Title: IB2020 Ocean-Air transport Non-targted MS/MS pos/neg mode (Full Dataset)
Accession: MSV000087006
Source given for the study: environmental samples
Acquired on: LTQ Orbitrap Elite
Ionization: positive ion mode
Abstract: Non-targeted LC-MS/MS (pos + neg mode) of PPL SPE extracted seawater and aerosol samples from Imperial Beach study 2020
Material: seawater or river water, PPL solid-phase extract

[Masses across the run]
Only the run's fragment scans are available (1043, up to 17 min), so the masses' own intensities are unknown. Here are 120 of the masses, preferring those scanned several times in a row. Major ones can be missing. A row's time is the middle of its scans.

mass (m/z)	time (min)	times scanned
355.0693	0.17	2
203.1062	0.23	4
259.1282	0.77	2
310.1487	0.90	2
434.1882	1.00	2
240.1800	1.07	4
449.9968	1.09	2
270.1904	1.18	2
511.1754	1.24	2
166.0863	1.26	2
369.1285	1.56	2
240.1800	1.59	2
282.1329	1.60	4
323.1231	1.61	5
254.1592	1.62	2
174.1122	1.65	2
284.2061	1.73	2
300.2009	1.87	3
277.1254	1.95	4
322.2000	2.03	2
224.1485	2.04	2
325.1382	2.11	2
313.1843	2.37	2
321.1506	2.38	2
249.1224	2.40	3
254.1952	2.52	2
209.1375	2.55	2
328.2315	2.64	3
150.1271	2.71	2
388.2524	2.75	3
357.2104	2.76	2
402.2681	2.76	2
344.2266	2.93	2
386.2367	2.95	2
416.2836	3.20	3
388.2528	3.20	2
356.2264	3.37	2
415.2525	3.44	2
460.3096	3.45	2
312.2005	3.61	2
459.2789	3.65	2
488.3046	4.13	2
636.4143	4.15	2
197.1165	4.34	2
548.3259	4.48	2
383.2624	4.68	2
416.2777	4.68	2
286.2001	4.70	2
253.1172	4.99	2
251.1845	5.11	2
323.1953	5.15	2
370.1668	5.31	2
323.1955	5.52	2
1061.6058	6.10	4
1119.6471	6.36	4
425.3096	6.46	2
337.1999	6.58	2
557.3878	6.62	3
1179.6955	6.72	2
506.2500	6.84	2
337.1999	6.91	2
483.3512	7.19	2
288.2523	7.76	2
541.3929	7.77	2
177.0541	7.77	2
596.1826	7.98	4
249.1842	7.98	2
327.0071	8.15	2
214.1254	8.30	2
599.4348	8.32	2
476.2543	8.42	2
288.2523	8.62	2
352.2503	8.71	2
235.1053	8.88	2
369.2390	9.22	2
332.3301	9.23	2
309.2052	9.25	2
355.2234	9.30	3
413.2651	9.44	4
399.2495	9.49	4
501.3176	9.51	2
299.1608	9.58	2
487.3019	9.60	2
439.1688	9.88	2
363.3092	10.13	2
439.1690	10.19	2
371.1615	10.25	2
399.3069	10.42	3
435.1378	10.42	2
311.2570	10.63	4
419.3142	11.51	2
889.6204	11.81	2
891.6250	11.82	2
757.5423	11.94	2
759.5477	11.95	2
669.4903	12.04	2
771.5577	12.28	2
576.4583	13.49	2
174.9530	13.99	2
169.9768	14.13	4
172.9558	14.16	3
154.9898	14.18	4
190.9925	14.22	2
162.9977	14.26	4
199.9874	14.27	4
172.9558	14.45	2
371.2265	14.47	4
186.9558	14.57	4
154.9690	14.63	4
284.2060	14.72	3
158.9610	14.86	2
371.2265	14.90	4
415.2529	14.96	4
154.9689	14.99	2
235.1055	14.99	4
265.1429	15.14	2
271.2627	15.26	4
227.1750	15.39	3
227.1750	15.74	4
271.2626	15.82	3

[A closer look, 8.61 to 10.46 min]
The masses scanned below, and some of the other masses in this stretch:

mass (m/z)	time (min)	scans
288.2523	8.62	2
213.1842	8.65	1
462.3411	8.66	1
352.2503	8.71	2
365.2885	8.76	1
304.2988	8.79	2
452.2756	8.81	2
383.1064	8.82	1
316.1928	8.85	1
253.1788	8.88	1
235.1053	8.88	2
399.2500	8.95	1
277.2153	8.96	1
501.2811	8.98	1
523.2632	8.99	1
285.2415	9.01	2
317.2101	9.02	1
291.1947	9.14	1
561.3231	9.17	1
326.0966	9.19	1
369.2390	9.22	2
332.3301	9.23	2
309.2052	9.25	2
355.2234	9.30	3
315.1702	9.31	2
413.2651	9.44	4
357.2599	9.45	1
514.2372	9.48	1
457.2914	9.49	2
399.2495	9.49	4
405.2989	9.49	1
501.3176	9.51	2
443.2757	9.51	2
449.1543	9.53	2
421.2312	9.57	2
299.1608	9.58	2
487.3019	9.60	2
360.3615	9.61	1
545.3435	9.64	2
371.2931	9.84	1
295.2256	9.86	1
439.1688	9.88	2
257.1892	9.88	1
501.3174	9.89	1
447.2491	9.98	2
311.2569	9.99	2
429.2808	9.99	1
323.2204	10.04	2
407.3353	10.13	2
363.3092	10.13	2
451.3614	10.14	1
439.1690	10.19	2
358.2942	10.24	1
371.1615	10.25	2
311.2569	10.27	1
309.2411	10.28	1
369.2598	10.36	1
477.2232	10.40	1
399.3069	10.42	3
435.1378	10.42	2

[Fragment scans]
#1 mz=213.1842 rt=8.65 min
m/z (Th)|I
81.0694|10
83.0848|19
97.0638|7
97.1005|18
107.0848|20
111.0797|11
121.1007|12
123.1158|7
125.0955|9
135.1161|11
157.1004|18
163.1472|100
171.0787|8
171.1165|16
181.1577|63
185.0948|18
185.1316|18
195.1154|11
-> Tentatively the lipid FA 12:1 methyl ester (C13H24O2, [M+H]+).
Fragment ions: 81.0694 C6H9+; 83.0848 C6H11+; 97.0638 C6H9O+; 97.1005 C7H13+; 107.0848 C8H11+; 111.0797 C7H11O+; 123.1158 C9H15+; 125.0955 C8H13O+; 135.1161 C10H15+; 163.1472 C12H19+; 181.1577 C12H21O+

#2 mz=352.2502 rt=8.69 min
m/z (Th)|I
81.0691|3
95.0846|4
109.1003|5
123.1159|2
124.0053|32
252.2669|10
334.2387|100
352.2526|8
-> Likely formula C17H37NO4S ([M+H]+, ion C17H38NO4S+).
Fragment ions: 95.0846 C7H11+; 109.1003 C8H13+; 124.0053 C2H6NO3S+; 252.2669 C17H34N+; 334.2387 C17H36NO3S+; 352.2526 precursor

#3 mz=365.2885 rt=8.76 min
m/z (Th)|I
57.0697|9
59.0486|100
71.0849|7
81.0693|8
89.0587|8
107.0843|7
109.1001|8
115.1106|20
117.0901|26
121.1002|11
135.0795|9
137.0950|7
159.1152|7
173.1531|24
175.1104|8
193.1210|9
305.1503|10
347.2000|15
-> Best ion formula, uncertain: C19H41O6+.
Structure candidates for C19H40O6 [M+H]+, most likely first: 5,8,11,14-tetramethyl-4,7,10,13,16-pentaoxaicosan-2-ol, CCCCOCC(C)OCC(C)OCC(C)OCC(C)OCC(C)O: 34%; CCCCOC(C)COC(C)COC(C)COC(C)COC(C)CO: 9%; CC(C)COC(C)COC(C)COC(C)COC(C)COC(C)CO: 7%; something else: 50%
Fragment ions: 57.0697 C4H9+; 59.0486 C3H7O+; 71.0849 C5H11+; 81.0693 C6H9+; 89.0587 C4H9O2+; 107.0843 C8H11+; 109.1001 C8H13+; 115.1106 C7H15O+; 117.0901 C6H13O2+; 121.1002 C9H13+; 135.0795 C9H11O+; 137.0950 C9H13O+; 159.1152 C12H15+; 173.1531 C10H21O2+; 175.1104 C12H15O+; 193.1210 C12H17O2+

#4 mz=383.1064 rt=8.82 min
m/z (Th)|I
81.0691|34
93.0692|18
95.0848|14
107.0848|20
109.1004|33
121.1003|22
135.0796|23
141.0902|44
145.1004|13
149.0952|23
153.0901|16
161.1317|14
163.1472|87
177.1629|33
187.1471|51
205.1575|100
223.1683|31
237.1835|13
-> Fragments with one fitting formula: 163.1472 C12H19+, 161.1317 C12H17+, 153.0901 C9H13O2+, 149.0952 C10H13O+, 145.1004 C11H13+, 141.0902 C8H13O2+, 135.0796 C9H11O+, 121.1003 C9H13+, 109.1004 C8H13+, 107.0848 C8H11+, 95.0848 C7H11+, 93.0692 C7H9+, 81.0691 C6H9+. Tentative formulas, best first: C18H24O5PS+ 0.22.

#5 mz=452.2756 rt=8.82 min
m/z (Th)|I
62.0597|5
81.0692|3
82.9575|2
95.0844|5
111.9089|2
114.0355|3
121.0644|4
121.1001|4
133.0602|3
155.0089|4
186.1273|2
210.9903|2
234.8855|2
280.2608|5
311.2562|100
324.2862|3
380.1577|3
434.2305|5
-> [M+H]+ of LPE 16:1, C21H42NO7P (rule-based lipid annotation). The chain is known only by its carbons and double bonds.
Fragment ions: 62.0597 C2H8NO+; 95.0844 C7H11+; 121.0644 C8H9O+; 155.0089 C3H8O5P+; 280.2608 C18H34NO+; 311.2562 C19H35O3+

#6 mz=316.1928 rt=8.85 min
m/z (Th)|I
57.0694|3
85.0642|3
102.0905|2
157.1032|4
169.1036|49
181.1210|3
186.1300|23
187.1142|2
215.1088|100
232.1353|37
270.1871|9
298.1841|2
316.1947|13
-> Likely formula C16H29NO3S ([M+H]+, ion C16H30NO3S+).
Fragment ions: 169.1036 C10H17S+; 186.1300 C10H20NS+; 215.1088 C11H19O2S+; 232.1353 C11H22NO2S+; 270.1871 C15H28NOS+; 316.1947 precursor

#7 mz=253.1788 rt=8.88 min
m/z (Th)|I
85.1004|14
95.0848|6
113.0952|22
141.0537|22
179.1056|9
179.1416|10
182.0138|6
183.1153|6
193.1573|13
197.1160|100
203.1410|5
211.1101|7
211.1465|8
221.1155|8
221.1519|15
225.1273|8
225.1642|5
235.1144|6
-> Composition C15H25O3+; not identified further.
Fragment ions: 85.1004 C6H13+; 95.0848 C7H11+; 113.0952 C7H13O+; 141.0537 C7H9O3+; 179.1056 C11H15O2+; 179.1416 C12H19O+; 183.1153 C14H15+; 193.1573 C13H21O+; 197.1160 C11H17O3+; 203.1410 C14H19O+; 221.1519 C14H21O2+

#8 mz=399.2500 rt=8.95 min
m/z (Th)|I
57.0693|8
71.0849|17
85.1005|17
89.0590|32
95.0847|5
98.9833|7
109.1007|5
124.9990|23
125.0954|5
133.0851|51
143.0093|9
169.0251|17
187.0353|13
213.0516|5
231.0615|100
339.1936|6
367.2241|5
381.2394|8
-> Likely formula C18H39O7P ([M+H]+, ion C18H40O7P+).
Structure candidates for C18H39O7P [M+H]+, most likely first: 2-[2-(2-dodecoxyethoxy)ethoxy]ethyl dihydrogen phosphate, CCCCCCCCCCCCOCCOCCOCCOP(=O)(O)O: 39%; something else: 61%
Fragment ions: 57.0693 C4H9+; 71.0849 C5H11+; 85.1005 C6H13+; 89.0590 C4H9O2+; 95.0847 C7H11+; 98.9833 H4O4P+; 109.1007 C8H13+; 124.9990 C2H6O4P+; 125.0954 C8H13O+; 133.0851 C6H13O3+; 143.0093 C2H8O5P+; 169.0251 C4H10O5P+; 187.0353 C4H12O6P+; 213.0516 C6H14O6P+; 231.0615 C6H16O7P+

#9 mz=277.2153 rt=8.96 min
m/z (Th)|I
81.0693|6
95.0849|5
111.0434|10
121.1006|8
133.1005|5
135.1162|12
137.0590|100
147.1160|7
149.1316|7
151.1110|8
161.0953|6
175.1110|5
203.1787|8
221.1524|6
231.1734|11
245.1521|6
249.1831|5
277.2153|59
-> Composition C18H29O2+; not identified further.
Fragment ions: 81.0693 C6H9+; 95.0849 C7H11+; 111.0434 C6H7O2+; 121.1006 C9H13+; 133.1005 C10H13+; 135.1162 C10H15+; 137.0590 C8H9O2+; 147.1160 C11H15+; 149.1316 C11H17+; 151.1110 C10H15O+; 161.0953 C11H13O+; 175.1110 C12H15O+; 203.1787 C15H23+; 221.1524 C14H21O2+; 231.1734 C16H23O+; 249.1831 C16H25O2+; 277.2153 precursor

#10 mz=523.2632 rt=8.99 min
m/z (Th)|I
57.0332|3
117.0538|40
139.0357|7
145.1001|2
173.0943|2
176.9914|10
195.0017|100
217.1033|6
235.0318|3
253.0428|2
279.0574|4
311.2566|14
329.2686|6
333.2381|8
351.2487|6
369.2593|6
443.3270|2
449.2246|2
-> Likely formula C22H45O10P ([M+Na]+, ion C22H45NaO10P+). Class: Glycerophospholipids.
Fragment ions: 117.0538 C5H9O3+; 139.0357 C5H8NaO3+; 176.9914 C3H7NaO5P+; 195.0017 C3H9NaO6P+; 217.1033 C8H18NaO5+; 311.2566 C19H35O3+; 351.2487 C19H36NaO4+; 369.2593 C19H38NaO5+

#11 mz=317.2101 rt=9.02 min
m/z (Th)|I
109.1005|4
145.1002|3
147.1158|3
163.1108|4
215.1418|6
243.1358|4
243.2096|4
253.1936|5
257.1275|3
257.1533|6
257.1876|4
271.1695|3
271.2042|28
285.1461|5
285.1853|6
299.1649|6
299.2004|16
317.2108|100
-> Likely formula C20H28O3 ([M+H]+, ion C20H29O3+).
Structure candidates for C20H28O3 [M+H]+, most likely first: 7-oxo-13-epi-pimara-8,15-dien-18-oic acid, C=CC1(C)CCC2=C(C1)C(=O)CC1C(C)(C(=O)O)CCCC21C: 6%; C=CC1(C)CCC2=C(CCC3C(C)(C(=O)O)CCCC23C)C1=O: 6%; C=CC1(C)CC2CCC3C(C)(C(=O)O)CCCC3(C)C2=CC1=O: 3%; something else: 85%
Fragment ions: 109.1005 C8H13+; 145.1002 C11H13+; 147.1158 C11H15+; 163.1108 C11H15O+; 215.1418 C15H19O+; 243.1358 C16H19O2+; 243.2096 C18H27+; 253.1936 C19H25+; 257.1876 C18H25O+; 271.2042 C19H27O+; 317.2108 precursor

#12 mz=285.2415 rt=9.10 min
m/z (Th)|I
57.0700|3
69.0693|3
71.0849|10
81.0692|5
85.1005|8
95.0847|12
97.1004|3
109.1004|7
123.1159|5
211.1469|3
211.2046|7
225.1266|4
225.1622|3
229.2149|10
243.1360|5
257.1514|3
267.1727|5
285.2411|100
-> Composition C17H33O3+; not identified further.
Fragment ions: 57.0700 C4H9+; 69.0693 C5H9+; 71.0849 C5H11+; 81.0692 C6H9+; 85.1005 C6H13+; 95.0847 C7H11+; 97.1004 C7H13+; 109.1004 C8H13+; 123.1159 C9H15+; 211.2046 C14H27O+; 229.2149 C14H29O2+; 285.2411 precursor

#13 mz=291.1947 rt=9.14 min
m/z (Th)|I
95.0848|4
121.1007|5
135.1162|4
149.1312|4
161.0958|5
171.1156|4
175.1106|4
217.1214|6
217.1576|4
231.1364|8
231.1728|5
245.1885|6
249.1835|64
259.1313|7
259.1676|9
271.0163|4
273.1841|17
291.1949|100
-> Composition C18H27O3+; not identified further.
Fragment ions: 95.0848 C7H11+; 121.1007 C9H13+; 135.1162 C10H15+; 149.1312 C11H17+; 161.0958 C11H13O+; 171.1156 C13H15+; 175.1106 C12H15O+; 217.1214 C14H17O2+; 217.1576 C15H21O+; 231.1364 C15H19O2+; 231.1728 C16H23O+; 245.1885 C17H25O+; 249.1835 C16H25O2+; 259.1676 C17H23O2+; 291.1949 precursor

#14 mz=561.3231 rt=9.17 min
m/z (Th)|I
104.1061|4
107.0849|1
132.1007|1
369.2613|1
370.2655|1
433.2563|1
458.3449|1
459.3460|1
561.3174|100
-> Fragments with one fitting formula: 132.1007 C6H14NO2+, 107.0849 C8H11+, 104.1061 C5H14NO+.

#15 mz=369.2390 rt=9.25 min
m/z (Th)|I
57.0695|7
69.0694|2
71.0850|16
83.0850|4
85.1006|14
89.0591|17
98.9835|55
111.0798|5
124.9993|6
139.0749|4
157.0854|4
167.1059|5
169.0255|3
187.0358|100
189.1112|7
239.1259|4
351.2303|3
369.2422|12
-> Likely formula C17H37O6P ([M+H]+, ion C17H38O6P+).
Structure candidates for C17H37O6P [M+H]+, most likely first: 2-(2-tridecoxyethoxy)ethyl dihydrogen phosphate, CCCCCCCCCCCCCOCCOCCOP(=O)(O)O: 23%; 2-[2-(11-methyldodecoxy)ethoxy]ethyl dihydrogen phosphate, CC(C)CCCCCCCCCCOCCOCCOP(=O)(O)O: 13%; something else: 64%
Fragment ions: 57.0695 C4H9+; 71.0850 C5H11+; 83.0850 C6H11+; 85.1006 C6H13+; 89.0591 C4H9O2+; 98.9835 H4O4P+; 111.0798 C7H11O+; 124.9993 C2H6O4P+; 167.1059 C10H15O2+; 187.0358 C4H12O6P+

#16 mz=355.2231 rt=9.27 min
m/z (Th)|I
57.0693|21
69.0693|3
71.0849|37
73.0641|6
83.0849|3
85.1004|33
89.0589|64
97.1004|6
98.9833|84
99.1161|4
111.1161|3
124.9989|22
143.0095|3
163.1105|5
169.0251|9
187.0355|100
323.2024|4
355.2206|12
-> Likely formula C16H35O6P ([M+H]+, ion C16H36O6P+).
Structure candidates for C16H35O6P [M+H]+, most likely first: 2-(2-dodecoxyethoxy)ethyl dihydrogen phosphate, CCCCCCCCCCCCOCCOCCOP(=O)(O)O: 46%; something else: 54%
Fragment ions: 57.0693 C4H9+; 71.0849 C5H11+; 73.0641 C4H9O+; 85.1004 C6H13+; 89.0589 C4H9O2+; 97.1004 C7H13+; 98.9833 H4O4P+; 124.9989 C2H6O4P+; 163.1105 C11H15O+; 169.0251 C4H10O5P+; 187.0355 C4H12O6P+; 355.2206 precursor

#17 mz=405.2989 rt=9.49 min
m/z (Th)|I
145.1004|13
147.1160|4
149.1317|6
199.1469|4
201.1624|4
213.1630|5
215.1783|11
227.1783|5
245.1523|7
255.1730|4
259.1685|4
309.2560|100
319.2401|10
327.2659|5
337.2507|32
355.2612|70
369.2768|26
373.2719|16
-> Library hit: methyl (3alpha)-3-hydroxy-12-oxocholan-24-oate; C25H40O4; [M+H]+; COC(=O)CCC(C)C1CCC2C3CCC4CC(O)CCC4(C)C3CC(=O)C12C.
Fragment ions: 145.1004 C11H13+; 147.1160 C11H15+; 149.1317 C11H17+; 199.1469 C15H19+; 201.1624 C15H21+; 213.1630 C16H21+; 215.1783 C16H23+; 227.1783 C17H23+; 245.1523 C16H21O2+; 259.1685 C17H23O2+; 309.2560 C23H33+; 319.2401 C24H31+; 327.2659 C23H35O+; 337.2507 C24H33O+; 355.2612 C24H35O2+; 369.2768 C25H37O2+; 373.2719 C24H37O3+

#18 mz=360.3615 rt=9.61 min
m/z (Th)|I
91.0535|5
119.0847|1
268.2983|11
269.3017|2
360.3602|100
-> [M]+ of C25H46N: Cetalkonium, CCCCCCCCCCCCCCCC[N+](C)(C)Cc1ccccc1, or an isomer much like it.
Fragment ions: 91.0535 C7H7+; 119.0847 C9H11+; 268.2983 C18H38N+; 360.3602 precursor

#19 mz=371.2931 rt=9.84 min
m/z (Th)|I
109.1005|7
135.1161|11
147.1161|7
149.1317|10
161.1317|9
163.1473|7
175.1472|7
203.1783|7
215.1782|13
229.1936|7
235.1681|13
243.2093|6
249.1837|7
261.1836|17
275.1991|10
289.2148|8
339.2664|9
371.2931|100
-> Composition C25H39O2+; not identified further. Class: Steroids and steroid derivatives.
Fragment ions: 109.1005 C8H13+; 135.1161 C10H15+; 147.1161 C11H15+; 149.1317 C11H17+; 161.1317 C12H17+; 163.1473 C12H19+; 175.1472 C13H19+; 203.1783 C15H23+; 215.1782 C16H23+; 229.1936 C17H25+; 235.1681 C15H23O2+; 243.2093 C18H27+; 249.1837 C16H25O2+; 261.1836 C17H25O2+; 275.1991 C18H27O2+; 289.2148 C19H29O2+; 339.2664 C24H35O+; 371.2931 precursor

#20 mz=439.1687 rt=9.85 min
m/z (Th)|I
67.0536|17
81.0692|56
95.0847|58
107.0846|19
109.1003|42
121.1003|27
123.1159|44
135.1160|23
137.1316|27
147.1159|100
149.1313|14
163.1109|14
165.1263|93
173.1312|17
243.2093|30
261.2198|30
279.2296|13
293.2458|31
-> Fragments with one fitting formula: 173.1312 C13H17+, 165.1263 C11H17O+, 163.1109 C11H15O+, 149.1313 C11H17+, 147.1159 C11H15+, 137.1316 C10H17+, 135.1160 C10H15+, 123.1159 C9H15+, 121.1003 C9H13+, 109.1003 C8H13+, 107.0846 C8H11+, 95.0847 C7H11+, 81.0692 C6H9+, 67.0536 C5H7+.

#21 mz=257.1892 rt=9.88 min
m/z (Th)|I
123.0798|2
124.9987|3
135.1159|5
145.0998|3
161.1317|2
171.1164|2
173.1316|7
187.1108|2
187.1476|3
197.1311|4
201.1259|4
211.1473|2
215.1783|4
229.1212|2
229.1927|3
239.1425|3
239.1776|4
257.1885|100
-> Composition C18H25O+; not identified further.
Fragment ions: 123.0798 C8H11O+; 135.1159 C10H15+; 145.0998 C11H13+; 161.1317 C12H17+; 171.1164 C13H15+; 173.1316 C13H17+; 187.1108 C13H15O+; 187.1476 C14H19+; 197.1311 C15H17+; 201.1259 C14H17O+; 211.1473 C16H19+; 215.1783 C16H23+; 229.1927 C17H25+; 239.1776 C18H23+; 257.1885 precursor

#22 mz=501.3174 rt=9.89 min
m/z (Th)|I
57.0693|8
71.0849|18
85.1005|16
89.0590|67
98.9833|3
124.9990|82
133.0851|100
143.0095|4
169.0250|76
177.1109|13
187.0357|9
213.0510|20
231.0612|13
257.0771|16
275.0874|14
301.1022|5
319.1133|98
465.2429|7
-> [M+H]+ of C23H49O9P; a weak lead is CCCCCCCCCCCCCOCCOCCOCCOCCOCCOP(=O)(O)O or something close to it.
Structure candidates for C23H49O9P [M+H]+, most likely first: CCCCCCCCCCCCCOCCOCCOCCOCCOCCOP(=O)(O)O: 21%; something else: 79%
Fragment ions: 57.0693 C4H9+; 71.0849 C5H11+; 85.1005 C6H13+; 89.0590 C4H9O2+; 124.9990 C2H6O4P+; 133.0851 C6H13O3+; 169.0250 C4H10O5P+; 177.1109 C8H17O4+; 187.0357 C4H12O6P+; 213.0510 C6H14O6P+; 231.0612 C6H16O7P+; 257.0771 C8H18O7P+; 275.0874 C8H20O8P+; 301.1022 C10H22O8P+; 319.1133 C10H24O9P+

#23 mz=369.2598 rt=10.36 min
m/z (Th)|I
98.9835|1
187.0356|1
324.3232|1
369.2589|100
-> Best ion formula, uncertain: C19H38NaO5+. Another ion of the same compound would help confirm this.

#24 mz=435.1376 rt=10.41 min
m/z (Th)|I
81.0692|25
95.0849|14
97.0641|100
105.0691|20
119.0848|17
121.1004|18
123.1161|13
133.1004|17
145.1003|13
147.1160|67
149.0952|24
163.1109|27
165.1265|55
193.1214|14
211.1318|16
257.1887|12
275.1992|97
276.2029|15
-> Fragments with one fitting formula: 165.1265 C11H17O+, 163.1109 C11H15O+, 149.0952 C10H13O+, 147.1160 C11H15+, 145.1003 C11H13+, 133.1004 C10H13+, 123.1161 C9H15+, 121.1004 C9H13+, 119.0848 C9H11+, 105.0691 C8H9+, 97.0641 C6H9O+, 95.0849 C7H11+, 81.0692 C6H9+. Tentative formulas, best first: C20H28BrN4O2+ 0.13.

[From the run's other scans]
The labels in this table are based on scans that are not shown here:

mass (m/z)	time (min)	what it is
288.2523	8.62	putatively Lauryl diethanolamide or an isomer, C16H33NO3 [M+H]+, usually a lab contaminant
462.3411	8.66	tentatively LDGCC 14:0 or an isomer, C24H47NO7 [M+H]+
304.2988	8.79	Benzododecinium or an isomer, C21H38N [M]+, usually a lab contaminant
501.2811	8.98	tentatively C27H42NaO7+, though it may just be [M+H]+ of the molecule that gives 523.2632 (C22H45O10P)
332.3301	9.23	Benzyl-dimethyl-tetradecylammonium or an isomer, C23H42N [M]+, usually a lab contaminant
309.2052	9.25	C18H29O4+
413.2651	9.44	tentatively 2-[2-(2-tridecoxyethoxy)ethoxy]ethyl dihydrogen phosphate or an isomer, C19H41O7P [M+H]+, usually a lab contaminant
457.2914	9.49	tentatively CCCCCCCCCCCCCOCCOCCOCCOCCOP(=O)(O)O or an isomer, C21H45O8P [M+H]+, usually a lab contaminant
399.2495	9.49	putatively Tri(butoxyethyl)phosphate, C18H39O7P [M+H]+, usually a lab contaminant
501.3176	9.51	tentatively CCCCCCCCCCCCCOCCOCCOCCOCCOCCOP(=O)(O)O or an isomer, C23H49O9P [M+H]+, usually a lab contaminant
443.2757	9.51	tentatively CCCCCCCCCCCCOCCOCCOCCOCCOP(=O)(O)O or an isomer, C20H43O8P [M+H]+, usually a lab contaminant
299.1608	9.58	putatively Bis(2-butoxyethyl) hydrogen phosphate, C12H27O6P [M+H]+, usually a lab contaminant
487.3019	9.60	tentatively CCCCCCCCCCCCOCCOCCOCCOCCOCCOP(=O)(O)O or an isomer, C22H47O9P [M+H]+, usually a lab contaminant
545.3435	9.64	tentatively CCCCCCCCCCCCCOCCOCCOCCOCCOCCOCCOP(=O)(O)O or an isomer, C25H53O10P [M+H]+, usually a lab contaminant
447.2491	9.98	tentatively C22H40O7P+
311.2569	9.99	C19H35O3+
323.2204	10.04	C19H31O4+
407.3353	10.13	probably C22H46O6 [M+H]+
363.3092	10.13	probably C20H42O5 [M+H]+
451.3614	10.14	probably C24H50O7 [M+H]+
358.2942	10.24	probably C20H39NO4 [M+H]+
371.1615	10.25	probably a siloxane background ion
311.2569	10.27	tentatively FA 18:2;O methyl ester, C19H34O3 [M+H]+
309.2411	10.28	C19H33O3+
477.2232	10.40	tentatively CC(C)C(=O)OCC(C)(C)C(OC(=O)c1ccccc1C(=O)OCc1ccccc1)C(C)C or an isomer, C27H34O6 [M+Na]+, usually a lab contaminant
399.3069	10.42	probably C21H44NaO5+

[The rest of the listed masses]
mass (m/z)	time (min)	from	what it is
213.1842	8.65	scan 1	tentatively FA 12:1 methyl ester, C13H24O2 [M+H]+
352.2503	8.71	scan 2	probably C17H37NO4S [M+H]+
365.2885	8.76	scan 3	tentatively C19H41O6+
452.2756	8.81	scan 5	LPE 16:1, C21H42NO7P [M+H]+
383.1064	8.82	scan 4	not assigned
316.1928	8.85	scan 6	probably C16H29NO3S [M+H]+
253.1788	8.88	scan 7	C15H25O3+
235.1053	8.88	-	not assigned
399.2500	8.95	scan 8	probably C18H39O7P [M+H]+
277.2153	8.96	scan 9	C18H29O2+
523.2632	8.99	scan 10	probably C22H45O10P [M+Na]+
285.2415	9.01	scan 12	C17H33O3+
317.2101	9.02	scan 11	probably C20H28O3 [M+H]+
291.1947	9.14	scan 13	C18H27O3+
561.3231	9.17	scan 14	not assigned
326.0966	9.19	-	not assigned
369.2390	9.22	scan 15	probably C17H37O6P [M+H]+, in a PEG-type series, so probably a contaminant
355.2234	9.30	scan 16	probably C16H35O6P [M+H]+
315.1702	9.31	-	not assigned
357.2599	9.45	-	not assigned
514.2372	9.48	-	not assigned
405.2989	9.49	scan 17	putatively methyl (3alpha)-3-hydroxy-12-oxocholan-24-oate, C25H40O4 [M+H]+
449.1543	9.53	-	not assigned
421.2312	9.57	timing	probably [M+Na]+ of the molecule that gives 399.2495 (putatively Tri(butoxyethyl)phosphate), usually a lab contaminant
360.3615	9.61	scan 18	Cetalkonium or an isomer, C25H46N [M]+, usually a lab contaminant
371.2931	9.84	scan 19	C25H39O2+
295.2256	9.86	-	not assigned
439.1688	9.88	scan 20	not assigned
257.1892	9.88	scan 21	C18H25O+
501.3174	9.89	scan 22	tentatively CCCCCCCCCCCCCOCCOCCOCCOCCOCCOP(=O)(O)O or an isomer, C23H49O9P [M+H]+, usually a lab contaminant
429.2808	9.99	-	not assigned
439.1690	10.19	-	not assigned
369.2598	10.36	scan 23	tentatively C19H38NaO5+
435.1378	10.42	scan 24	not assigned

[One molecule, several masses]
- At 9.49 min, 2 masses probably come from one molecule, putatively Tri(butoxyethyl)phosphate (C18H39O7P), usually a lab contaminant: 399.2495 [M+H]+ and 421.2312 [M+Na]+.